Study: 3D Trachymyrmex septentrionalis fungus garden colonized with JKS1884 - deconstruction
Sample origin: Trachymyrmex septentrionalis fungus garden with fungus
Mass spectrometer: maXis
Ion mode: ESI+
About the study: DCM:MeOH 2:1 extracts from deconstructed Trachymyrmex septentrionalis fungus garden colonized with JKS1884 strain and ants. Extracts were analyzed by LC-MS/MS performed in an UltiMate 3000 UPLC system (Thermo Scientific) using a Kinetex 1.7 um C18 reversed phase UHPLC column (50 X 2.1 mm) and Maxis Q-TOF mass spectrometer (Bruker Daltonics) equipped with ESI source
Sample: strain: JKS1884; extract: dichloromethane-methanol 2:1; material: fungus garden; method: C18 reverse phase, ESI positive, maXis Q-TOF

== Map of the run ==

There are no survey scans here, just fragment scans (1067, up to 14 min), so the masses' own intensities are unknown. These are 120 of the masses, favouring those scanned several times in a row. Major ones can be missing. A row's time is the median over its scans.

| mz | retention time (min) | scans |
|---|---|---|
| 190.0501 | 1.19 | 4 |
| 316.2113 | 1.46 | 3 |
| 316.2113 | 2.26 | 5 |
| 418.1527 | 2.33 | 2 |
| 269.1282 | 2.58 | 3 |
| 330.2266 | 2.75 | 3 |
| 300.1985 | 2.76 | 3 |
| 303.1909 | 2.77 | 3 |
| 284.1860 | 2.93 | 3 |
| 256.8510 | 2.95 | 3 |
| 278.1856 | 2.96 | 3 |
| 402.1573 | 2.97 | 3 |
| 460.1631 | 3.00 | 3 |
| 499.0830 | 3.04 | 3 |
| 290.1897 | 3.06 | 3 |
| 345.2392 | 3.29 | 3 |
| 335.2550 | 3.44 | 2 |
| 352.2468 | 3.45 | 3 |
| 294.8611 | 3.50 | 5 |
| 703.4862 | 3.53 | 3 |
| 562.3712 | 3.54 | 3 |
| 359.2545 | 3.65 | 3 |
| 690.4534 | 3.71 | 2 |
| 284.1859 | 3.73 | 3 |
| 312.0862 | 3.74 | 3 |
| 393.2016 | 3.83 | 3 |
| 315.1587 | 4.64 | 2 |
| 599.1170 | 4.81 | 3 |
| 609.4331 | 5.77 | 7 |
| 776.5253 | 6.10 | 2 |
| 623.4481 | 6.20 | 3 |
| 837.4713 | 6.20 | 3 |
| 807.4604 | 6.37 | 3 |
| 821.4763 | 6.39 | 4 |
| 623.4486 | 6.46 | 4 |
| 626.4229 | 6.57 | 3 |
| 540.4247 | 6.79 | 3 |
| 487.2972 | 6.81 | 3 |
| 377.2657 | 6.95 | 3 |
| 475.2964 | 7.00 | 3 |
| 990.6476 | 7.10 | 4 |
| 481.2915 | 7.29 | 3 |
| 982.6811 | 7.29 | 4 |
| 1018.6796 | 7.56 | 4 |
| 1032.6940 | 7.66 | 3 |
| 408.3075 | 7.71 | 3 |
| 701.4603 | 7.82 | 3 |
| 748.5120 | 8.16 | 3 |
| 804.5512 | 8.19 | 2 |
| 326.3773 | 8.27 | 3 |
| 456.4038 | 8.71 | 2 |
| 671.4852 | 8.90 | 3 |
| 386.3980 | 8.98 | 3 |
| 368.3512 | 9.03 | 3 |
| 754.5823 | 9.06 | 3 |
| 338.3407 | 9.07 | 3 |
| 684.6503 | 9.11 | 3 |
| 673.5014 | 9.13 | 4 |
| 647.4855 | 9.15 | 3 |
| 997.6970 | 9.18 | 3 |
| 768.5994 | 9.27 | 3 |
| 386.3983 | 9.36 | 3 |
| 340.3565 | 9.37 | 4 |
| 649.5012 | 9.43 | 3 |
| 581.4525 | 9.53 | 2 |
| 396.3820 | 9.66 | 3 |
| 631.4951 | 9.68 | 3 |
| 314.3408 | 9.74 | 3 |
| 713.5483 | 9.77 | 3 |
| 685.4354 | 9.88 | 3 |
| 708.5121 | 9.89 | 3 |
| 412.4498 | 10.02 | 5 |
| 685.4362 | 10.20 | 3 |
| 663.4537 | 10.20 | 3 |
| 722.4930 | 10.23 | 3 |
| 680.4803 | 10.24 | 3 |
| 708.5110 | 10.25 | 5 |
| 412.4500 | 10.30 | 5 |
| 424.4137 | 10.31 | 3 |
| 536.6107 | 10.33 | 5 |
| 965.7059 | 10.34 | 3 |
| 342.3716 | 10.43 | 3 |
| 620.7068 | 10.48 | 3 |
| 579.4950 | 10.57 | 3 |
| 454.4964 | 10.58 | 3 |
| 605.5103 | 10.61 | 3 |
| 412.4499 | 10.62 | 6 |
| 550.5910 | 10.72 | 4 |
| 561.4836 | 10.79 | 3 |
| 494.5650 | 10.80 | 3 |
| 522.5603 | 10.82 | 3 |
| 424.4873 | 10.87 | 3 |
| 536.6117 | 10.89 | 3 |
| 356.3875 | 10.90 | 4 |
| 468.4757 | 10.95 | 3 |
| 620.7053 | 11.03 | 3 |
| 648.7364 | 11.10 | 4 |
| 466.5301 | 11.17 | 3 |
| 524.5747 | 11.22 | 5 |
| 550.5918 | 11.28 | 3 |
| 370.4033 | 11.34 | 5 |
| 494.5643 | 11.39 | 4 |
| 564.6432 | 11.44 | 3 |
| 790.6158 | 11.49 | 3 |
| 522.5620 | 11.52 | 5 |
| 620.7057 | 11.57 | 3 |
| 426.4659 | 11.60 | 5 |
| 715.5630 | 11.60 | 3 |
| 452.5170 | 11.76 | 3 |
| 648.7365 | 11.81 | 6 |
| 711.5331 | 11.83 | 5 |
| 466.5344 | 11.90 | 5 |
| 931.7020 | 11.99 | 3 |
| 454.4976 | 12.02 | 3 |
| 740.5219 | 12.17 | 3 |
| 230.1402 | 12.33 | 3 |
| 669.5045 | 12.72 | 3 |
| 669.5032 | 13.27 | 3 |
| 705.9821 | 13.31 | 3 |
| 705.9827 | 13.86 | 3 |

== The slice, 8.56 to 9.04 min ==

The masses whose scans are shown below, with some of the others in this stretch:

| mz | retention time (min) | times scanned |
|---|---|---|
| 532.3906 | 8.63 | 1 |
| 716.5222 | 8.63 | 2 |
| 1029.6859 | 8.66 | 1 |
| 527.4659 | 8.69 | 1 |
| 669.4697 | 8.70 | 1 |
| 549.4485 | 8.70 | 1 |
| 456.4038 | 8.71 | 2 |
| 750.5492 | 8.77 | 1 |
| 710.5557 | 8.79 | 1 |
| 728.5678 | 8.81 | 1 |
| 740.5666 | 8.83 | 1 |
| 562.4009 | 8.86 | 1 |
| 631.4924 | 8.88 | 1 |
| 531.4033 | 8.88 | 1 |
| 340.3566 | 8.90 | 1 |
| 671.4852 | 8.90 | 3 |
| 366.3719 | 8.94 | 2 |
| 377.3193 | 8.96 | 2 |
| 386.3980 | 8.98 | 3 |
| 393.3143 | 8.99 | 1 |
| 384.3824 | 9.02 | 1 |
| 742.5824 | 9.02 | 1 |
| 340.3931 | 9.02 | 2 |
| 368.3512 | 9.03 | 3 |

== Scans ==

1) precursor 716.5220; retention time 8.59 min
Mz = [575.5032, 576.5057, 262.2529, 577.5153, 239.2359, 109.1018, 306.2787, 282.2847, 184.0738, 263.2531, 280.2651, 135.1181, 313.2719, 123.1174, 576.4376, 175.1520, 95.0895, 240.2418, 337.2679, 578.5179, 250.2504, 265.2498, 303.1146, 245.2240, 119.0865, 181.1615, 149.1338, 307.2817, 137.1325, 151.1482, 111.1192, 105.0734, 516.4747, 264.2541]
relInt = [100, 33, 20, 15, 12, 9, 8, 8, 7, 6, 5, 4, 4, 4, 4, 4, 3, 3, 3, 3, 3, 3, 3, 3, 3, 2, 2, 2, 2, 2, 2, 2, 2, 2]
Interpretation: The ion is C39H75NO8P+. Likely class: Glycerophospholipids.
Fragment ions:
575.5032 = C37H67O4+
306.2787 = C20H36NO+
280.2651 = C18H34NO+
262.2529 = C18H32N+
184.0738 = C5H15NO4P+
135.1181 = C10H15+
109.1018 = C8H13+

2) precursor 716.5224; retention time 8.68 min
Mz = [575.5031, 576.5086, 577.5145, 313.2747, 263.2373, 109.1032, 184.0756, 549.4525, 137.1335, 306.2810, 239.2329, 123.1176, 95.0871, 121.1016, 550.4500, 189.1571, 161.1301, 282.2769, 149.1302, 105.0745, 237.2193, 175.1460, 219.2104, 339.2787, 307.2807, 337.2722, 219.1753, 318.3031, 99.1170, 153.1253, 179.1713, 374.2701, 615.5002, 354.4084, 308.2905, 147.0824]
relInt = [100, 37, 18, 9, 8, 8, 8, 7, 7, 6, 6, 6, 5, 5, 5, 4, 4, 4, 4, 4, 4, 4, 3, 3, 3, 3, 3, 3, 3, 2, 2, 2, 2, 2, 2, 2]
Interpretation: The ion is C39H75NO8P+. Likely class: Glycerophospholipids.
Fragment ions:
575.5031 = C37H67O4+
550.4500 = C33H60NO5+
549.4525 = C34H61O5+
313.2747 = C19H37O3+
306.2810 = C20H36NO+
263.2373 = C18H31O+
184.0756 = C12H10NO+
137.1335 = C10H17+
123.1176 = C9H15+
121.1016 = C9H13+

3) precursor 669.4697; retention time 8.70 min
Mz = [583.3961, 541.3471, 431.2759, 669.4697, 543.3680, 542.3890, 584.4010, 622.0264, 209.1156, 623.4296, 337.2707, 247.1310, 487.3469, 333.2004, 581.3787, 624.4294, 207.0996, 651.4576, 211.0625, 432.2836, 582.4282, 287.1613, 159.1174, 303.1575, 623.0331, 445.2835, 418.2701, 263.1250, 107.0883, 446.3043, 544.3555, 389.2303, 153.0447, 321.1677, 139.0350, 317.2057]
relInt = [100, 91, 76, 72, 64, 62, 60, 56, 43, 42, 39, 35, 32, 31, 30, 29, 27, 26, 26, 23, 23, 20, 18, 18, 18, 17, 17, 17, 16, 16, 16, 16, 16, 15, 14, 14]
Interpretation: Neutral losses: C2H6O to 623.4296. By mass alone: 159.1174 C12H15+. No formula scored well. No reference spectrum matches.

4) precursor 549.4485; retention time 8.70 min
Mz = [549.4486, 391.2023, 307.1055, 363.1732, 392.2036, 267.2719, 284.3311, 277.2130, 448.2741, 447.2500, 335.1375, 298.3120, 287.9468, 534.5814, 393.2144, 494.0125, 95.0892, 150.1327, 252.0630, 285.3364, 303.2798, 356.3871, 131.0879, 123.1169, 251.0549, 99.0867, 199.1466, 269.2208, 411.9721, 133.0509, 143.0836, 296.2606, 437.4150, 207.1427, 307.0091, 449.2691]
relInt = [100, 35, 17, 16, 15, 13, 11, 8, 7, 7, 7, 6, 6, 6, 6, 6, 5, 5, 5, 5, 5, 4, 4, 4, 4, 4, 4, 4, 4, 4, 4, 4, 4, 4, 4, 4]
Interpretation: The ion is C32H62NaO5+. Another ion of the same compound would help confirm this. Much of the strong signal is not assigned to this ion.

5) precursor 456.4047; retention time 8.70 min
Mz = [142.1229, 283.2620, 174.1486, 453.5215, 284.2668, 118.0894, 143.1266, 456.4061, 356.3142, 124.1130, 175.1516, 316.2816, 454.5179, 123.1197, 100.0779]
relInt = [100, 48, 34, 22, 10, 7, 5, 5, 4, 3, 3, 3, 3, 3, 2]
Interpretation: Tentative composition C27H54NO4+. This scan alone may not settle the call.
Fragment ions:
456.4061 = C27H54NO4+ precursor
174.1486 = C9H20NO2+
142.1229 = C8H16NO+

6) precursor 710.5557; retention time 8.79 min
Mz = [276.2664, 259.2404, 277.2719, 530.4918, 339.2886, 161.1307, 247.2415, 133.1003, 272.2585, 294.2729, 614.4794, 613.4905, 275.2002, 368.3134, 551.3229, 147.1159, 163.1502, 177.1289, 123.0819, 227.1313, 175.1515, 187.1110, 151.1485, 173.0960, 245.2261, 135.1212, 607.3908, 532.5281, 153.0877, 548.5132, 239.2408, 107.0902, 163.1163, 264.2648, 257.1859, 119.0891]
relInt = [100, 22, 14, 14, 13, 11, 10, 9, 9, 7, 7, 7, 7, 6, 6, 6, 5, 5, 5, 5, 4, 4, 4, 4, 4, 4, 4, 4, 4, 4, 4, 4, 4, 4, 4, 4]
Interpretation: The ion is C41H76NO8+.

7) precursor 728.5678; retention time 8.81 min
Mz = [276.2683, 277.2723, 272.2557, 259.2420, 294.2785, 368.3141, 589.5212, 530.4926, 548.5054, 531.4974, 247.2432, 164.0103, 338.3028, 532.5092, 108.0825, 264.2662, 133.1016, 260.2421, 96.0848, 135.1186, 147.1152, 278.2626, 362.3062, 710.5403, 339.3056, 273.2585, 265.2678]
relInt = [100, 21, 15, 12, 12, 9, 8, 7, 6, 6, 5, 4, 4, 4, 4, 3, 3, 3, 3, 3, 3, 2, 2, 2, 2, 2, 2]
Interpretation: [M+H]+ of HexCer 35:2;O3, C41H77NO9.
Fragment ions:
589.5212 = C38H69O4+
548.5054 = C35H66NO3+
532.5092 = C35H66NO2+
531.4974 = C32H67O5+
530.4926 = C35H64NO2+
294.2785 = C19H36NO+
276.2683 = C19H34N+
259.2420 = C19H31+
247.2432 = C18H31+

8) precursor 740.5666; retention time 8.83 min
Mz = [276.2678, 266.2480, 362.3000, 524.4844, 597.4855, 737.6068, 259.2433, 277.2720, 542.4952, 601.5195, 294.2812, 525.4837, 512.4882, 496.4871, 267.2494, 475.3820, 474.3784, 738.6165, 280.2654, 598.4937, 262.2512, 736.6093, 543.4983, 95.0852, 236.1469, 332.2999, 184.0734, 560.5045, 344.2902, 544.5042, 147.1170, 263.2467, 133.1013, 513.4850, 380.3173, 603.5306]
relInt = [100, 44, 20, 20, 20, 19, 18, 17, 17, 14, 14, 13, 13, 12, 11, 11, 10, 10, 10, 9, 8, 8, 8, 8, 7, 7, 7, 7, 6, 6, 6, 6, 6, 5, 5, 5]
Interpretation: Likely formula C42H77NO9 ([M+H]+, ion C42H78NO9+).
Fragment ions:
601.5195 = C39H69O4+
597.4855 = C39H65O4+
560.5045 = C36H66NO3+
542.4952 = C36H64NO2+
496.4871 = C35H62N+
474.3784 = C26H52NO6+
380.3173 = C23H42NO3+
294.2812 = C19H36NO+
280.2654 = C18H34NO+
276.2678 = C19H34N+
266.2480 = C17H32NO+
259.2433 = C19H31+
147.1170 = C11H15+
133.1013 = C10H13+
95.0852 = C7H11+

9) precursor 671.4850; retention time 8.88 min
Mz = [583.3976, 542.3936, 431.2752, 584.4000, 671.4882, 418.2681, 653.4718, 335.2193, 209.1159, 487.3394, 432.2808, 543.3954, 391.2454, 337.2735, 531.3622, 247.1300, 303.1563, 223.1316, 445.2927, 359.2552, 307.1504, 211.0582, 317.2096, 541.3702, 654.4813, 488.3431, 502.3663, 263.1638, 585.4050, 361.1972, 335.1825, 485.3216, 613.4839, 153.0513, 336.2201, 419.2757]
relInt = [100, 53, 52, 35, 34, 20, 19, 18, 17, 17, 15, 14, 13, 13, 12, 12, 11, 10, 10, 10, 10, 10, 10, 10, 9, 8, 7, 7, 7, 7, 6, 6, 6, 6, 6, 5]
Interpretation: Level 4: C35H59FN10O2 | [M+H]+.
Fragment ions:
671.4882 = C35H60FN10O2+ precursor
613.4839 = C33H58FN10+ loss of C2H2O2
583.3976 = C30H48FN10O+ loss of C5H12O
542.3936 = C28H48N9O2+
541.3702 = C27H45N10O2+
531.3622 = C32H44FN6+
445.2927 = C21H35N9O2+•
431.2752 = C20H33N9O2+•
418.2681 = C19H32N9O2+
391.2454 = C27H32FO+
335.1825 = C23H24FO+
263.1638 = C9H20FN6O2+
247.1300 = C11H15N6O+

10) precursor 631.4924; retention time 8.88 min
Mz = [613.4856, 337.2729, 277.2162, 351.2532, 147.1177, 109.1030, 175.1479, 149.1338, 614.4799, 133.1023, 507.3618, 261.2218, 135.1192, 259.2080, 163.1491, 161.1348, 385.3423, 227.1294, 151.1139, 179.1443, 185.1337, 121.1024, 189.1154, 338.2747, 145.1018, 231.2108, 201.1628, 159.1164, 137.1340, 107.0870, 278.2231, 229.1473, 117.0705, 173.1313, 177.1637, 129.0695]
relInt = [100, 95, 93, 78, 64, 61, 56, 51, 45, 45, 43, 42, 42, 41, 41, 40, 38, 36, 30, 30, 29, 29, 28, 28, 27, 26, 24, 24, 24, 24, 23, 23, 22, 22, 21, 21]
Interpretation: Tentative composition C39H67O6+.
Fragment ions:
613.4856 = C39H65O5+ loss of H2O
351.2532 = C21H35O4+
337.2729 = C21H37O3+
278.2231 = C18H30O2+•
277.2162 = C18H29O2+
261.2218 = C18H29O+
231.2108 = C17H27+
227.1294 = C12H19O4+
185.1337 = C14H17+
179.1443 = C12H19O+
177.1637 = C13H21+
175.1479 = C13H19+
163.1491 = C12H19+
159.1164 = C12H15+
147.1177 = C11H15+
145.1018 = C11H13+
133.1023 = C10H13+
129.0695 = C10H9+
117.0705 = C9H9+

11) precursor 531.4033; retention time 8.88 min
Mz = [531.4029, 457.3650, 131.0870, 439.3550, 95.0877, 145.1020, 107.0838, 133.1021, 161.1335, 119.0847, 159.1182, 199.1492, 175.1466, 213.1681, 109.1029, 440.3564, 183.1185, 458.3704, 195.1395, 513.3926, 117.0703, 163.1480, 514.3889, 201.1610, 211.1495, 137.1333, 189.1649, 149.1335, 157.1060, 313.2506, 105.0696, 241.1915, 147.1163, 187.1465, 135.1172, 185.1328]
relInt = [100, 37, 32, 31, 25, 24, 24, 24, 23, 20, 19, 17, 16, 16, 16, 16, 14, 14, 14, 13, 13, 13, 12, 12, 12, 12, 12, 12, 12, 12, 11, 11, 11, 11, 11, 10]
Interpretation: Tentative composition C33H55O5+. This scan alone may not settle the call.

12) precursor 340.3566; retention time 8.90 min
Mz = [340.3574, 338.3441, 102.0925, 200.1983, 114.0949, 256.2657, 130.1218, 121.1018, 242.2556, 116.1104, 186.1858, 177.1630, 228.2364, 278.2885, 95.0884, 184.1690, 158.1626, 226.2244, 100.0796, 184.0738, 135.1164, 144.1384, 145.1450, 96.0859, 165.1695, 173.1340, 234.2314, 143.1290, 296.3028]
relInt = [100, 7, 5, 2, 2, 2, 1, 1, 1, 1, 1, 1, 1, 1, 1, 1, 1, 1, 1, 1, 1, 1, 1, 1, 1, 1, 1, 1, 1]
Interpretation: Likely formula C22H45NO ([M+H]+, ion C22H46NO+).

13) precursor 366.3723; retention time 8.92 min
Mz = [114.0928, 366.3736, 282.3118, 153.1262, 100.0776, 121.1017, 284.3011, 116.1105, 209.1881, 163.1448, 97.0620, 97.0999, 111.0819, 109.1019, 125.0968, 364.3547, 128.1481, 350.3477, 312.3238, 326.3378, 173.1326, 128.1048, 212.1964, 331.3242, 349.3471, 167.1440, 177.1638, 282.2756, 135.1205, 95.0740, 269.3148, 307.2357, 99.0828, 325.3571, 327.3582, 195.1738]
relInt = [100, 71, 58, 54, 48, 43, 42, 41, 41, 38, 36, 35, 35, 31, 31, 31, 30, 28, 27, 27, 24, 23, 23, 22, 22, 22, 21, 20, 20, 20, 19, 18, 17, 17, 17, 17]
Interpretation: Tentative composition C24H48NO+.

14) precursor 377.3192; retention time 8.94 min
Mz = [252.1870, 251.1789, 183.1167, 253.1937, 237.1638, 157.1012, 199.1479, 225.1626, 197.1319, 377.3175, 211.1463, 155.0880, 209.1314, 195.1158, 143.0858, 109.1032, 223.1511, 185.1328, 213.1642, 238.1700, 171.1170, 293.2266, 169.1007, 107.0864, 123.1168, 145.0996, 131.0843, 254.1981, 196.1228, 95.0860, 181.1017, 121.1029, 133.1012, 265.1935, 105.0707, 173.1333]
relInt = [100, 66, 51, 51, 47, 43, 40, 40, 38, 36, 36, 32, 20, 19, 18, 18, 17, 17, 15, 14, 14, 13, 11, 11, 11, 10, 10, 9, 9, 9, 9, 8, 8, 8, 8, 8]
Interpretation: Tentative composition C28H41+.
Fragment ions:
377.3175 = C28H41+ precursor
293.2266 = C22H29+ loss of C6H12
252.1870 = C19H24+•
251.1789 = C19H23+
237.1638 = C18H21+
213.1642 = C16H21+
199.1479 = C15H19+
197.1319 = C15H17+
185.1328 = C14H17+
183.1167 = C14H15+
181.1017 = C14H13+
173.1333 = C13H17+
171.1170 = C13H15+
169.1007 = C13H13+
157.1012 = C12H13+
143.0858 = C11H11+
133.1012 = C10H13+
123.1168 = C9H15+
107.0864 = C8H11+
105.0707 = C8H9+
95.0860 = C7H11+
Ranked candidates:
CC(C)C(C)C=CC(C)C1CC=C2C3=C(CCC21C)C1(C)CCC(O)CC1=CC3 as [M+H-H2O]+: 0.08
CC(C)C(C)C=CC(C)C1CCC2C3=CC=C4C=CCCC4(C)C3=CCC21C as [M+H]+: 0.07
something else: 0.85

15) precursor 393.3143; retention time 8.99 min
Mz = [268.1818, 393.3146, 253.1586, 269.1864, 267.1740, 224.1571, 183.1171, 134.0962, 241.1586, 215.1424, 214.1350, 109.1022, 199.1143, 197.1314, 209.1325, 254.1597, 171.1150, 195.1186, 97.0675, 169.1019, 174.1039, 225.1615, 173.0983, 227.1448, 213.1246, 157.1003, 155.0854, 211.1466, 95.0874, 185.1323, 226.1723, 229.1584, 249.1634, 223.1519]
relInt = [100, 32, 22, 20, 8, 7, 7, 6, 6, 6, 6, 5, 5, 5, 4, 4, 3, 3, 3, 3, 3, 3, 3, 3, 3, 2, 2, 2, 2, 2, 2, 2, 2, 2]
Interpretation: Tentative composition C28H41O+. This scan alone may not settle the call.
Fragment ions:
393.3146 = C28H41O+ precursor
268.1818 = C19H24O+•
267.1740 = C19H23O+
253.1586 = C18H21O+
241.1586 = C17H21O+
215.1424 = C15H19O+
209.1325 = C16H17+
183.1171 = C14H15+
109.1022 = C8H13+
Ranked candidates:
1alpha,25-dihydroxyvitamin D2, C=C1C(=CC=C2CCCC3(C)C2CCC3C(C)C=CC(C)C(C)(C)O)CC(O)CC1O as [M+H-2H2O]+: 0.16
ergosta-7,9(11),22-trien-3beta,5beta,6beta-triol, CC(C)C(C)C=CC(C)C1CCC2C3=CC(O)C4(O)CC(O)CCC4(C)C3=CCC21C as [M+H-2H2O]+: 0.05
C=C(C=CC(C)C1CCC2C3=CC=C4CCCCC4(C)C3CCC21C)C(C)C=O as [M+H]+: 0.04
something else: 0.75

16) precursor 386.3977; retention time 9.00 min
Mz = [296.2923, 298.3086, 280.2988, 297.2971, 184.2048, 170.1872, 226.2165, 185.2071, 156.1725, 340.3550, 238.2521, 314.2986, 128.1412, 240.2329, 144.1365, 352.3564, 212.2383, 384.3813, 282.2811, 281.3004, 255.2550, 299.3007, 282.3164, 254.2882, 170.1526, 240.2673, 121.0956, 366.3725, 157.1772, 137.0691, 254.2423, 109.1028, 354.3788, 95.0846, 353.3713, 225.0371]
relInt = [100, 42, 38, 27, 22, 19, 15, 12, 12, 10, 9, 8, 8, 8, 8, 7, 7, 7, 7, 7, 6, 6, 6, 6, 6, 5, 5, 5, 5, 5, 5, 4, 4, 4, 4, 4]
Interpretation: Tentative composition C24H52NO2+. This scan alone may not settle the call. Much of the strong signal is not assigned to this ion.

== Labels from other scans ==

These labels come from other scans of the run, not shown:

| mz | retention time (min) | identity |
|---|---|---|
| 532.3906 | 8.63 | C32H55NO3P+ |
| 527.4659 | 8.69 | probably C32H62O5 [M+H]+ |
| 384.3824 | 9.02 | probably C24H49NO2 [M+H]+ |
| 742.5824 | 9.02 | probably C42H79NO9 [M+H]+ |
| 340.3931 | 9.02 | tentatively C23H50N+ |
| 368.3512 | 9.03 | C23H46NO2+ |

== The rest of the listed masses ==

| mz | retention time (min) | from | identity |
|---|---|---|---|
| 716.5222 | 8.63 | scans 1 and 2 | C39H75NO8P+ |
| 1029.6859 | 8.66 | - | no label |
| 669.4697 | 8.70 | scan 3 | no label |
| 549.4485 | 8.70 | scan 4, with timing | probably [M+Na]+ of the molecule that gives 527.4659 (C32H62O5) |
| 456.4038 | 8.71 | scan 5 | tentatively C27H54NO4+ |
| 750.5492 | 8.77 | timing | probably [M+Na]+ of the molecule that gives 728.5678 (HexCer 35:2;O3) |
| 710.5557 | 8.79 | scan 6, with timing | probably [M+H-H2O]+ of the molecule that gives 728.5678 (HexCer 35:2;O3) |
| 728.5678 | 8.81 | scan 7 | HexCer 35:2;O3, C41H77NO9 [M+H]+ |
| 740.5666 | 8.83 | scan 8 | probably C42H77NO9 [M+H]+ |
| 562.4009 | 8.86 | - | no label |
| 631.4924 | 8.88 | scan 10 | tentatively C39H67O6+ |
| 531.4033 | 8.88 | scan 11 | tentatively C33H55O5+ |
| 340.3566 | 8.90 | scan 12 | probably C22H45NO [M+H]+ |
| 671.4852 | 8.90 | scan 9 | probably C35H59FN10O2 [M+H]+ |
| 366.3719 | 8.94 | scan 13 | tentatively C24H48NO+ |
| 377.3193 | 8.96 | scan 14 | tentatively C28H41+ |
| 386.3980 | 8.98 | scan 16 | tentatively C24H52NO2+ (the spectrum may be mixed) |
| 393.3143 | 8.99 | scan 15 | tentatively C28H41O+ |

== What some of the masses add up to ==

- At 8.69 min, 2 masses probably come from one molecule, C32H62O5: 527.4659 [M+H]+ and 549.4485 [M+Na]+.
- At 8.81 min, 3 masses probably come from one molecule, HexCer 35:2;O3 (C41H77NO9): 728.5678 [M+H]+, 750.5492 [M+Na]+ and 710.5557 [M+H-H2O]+.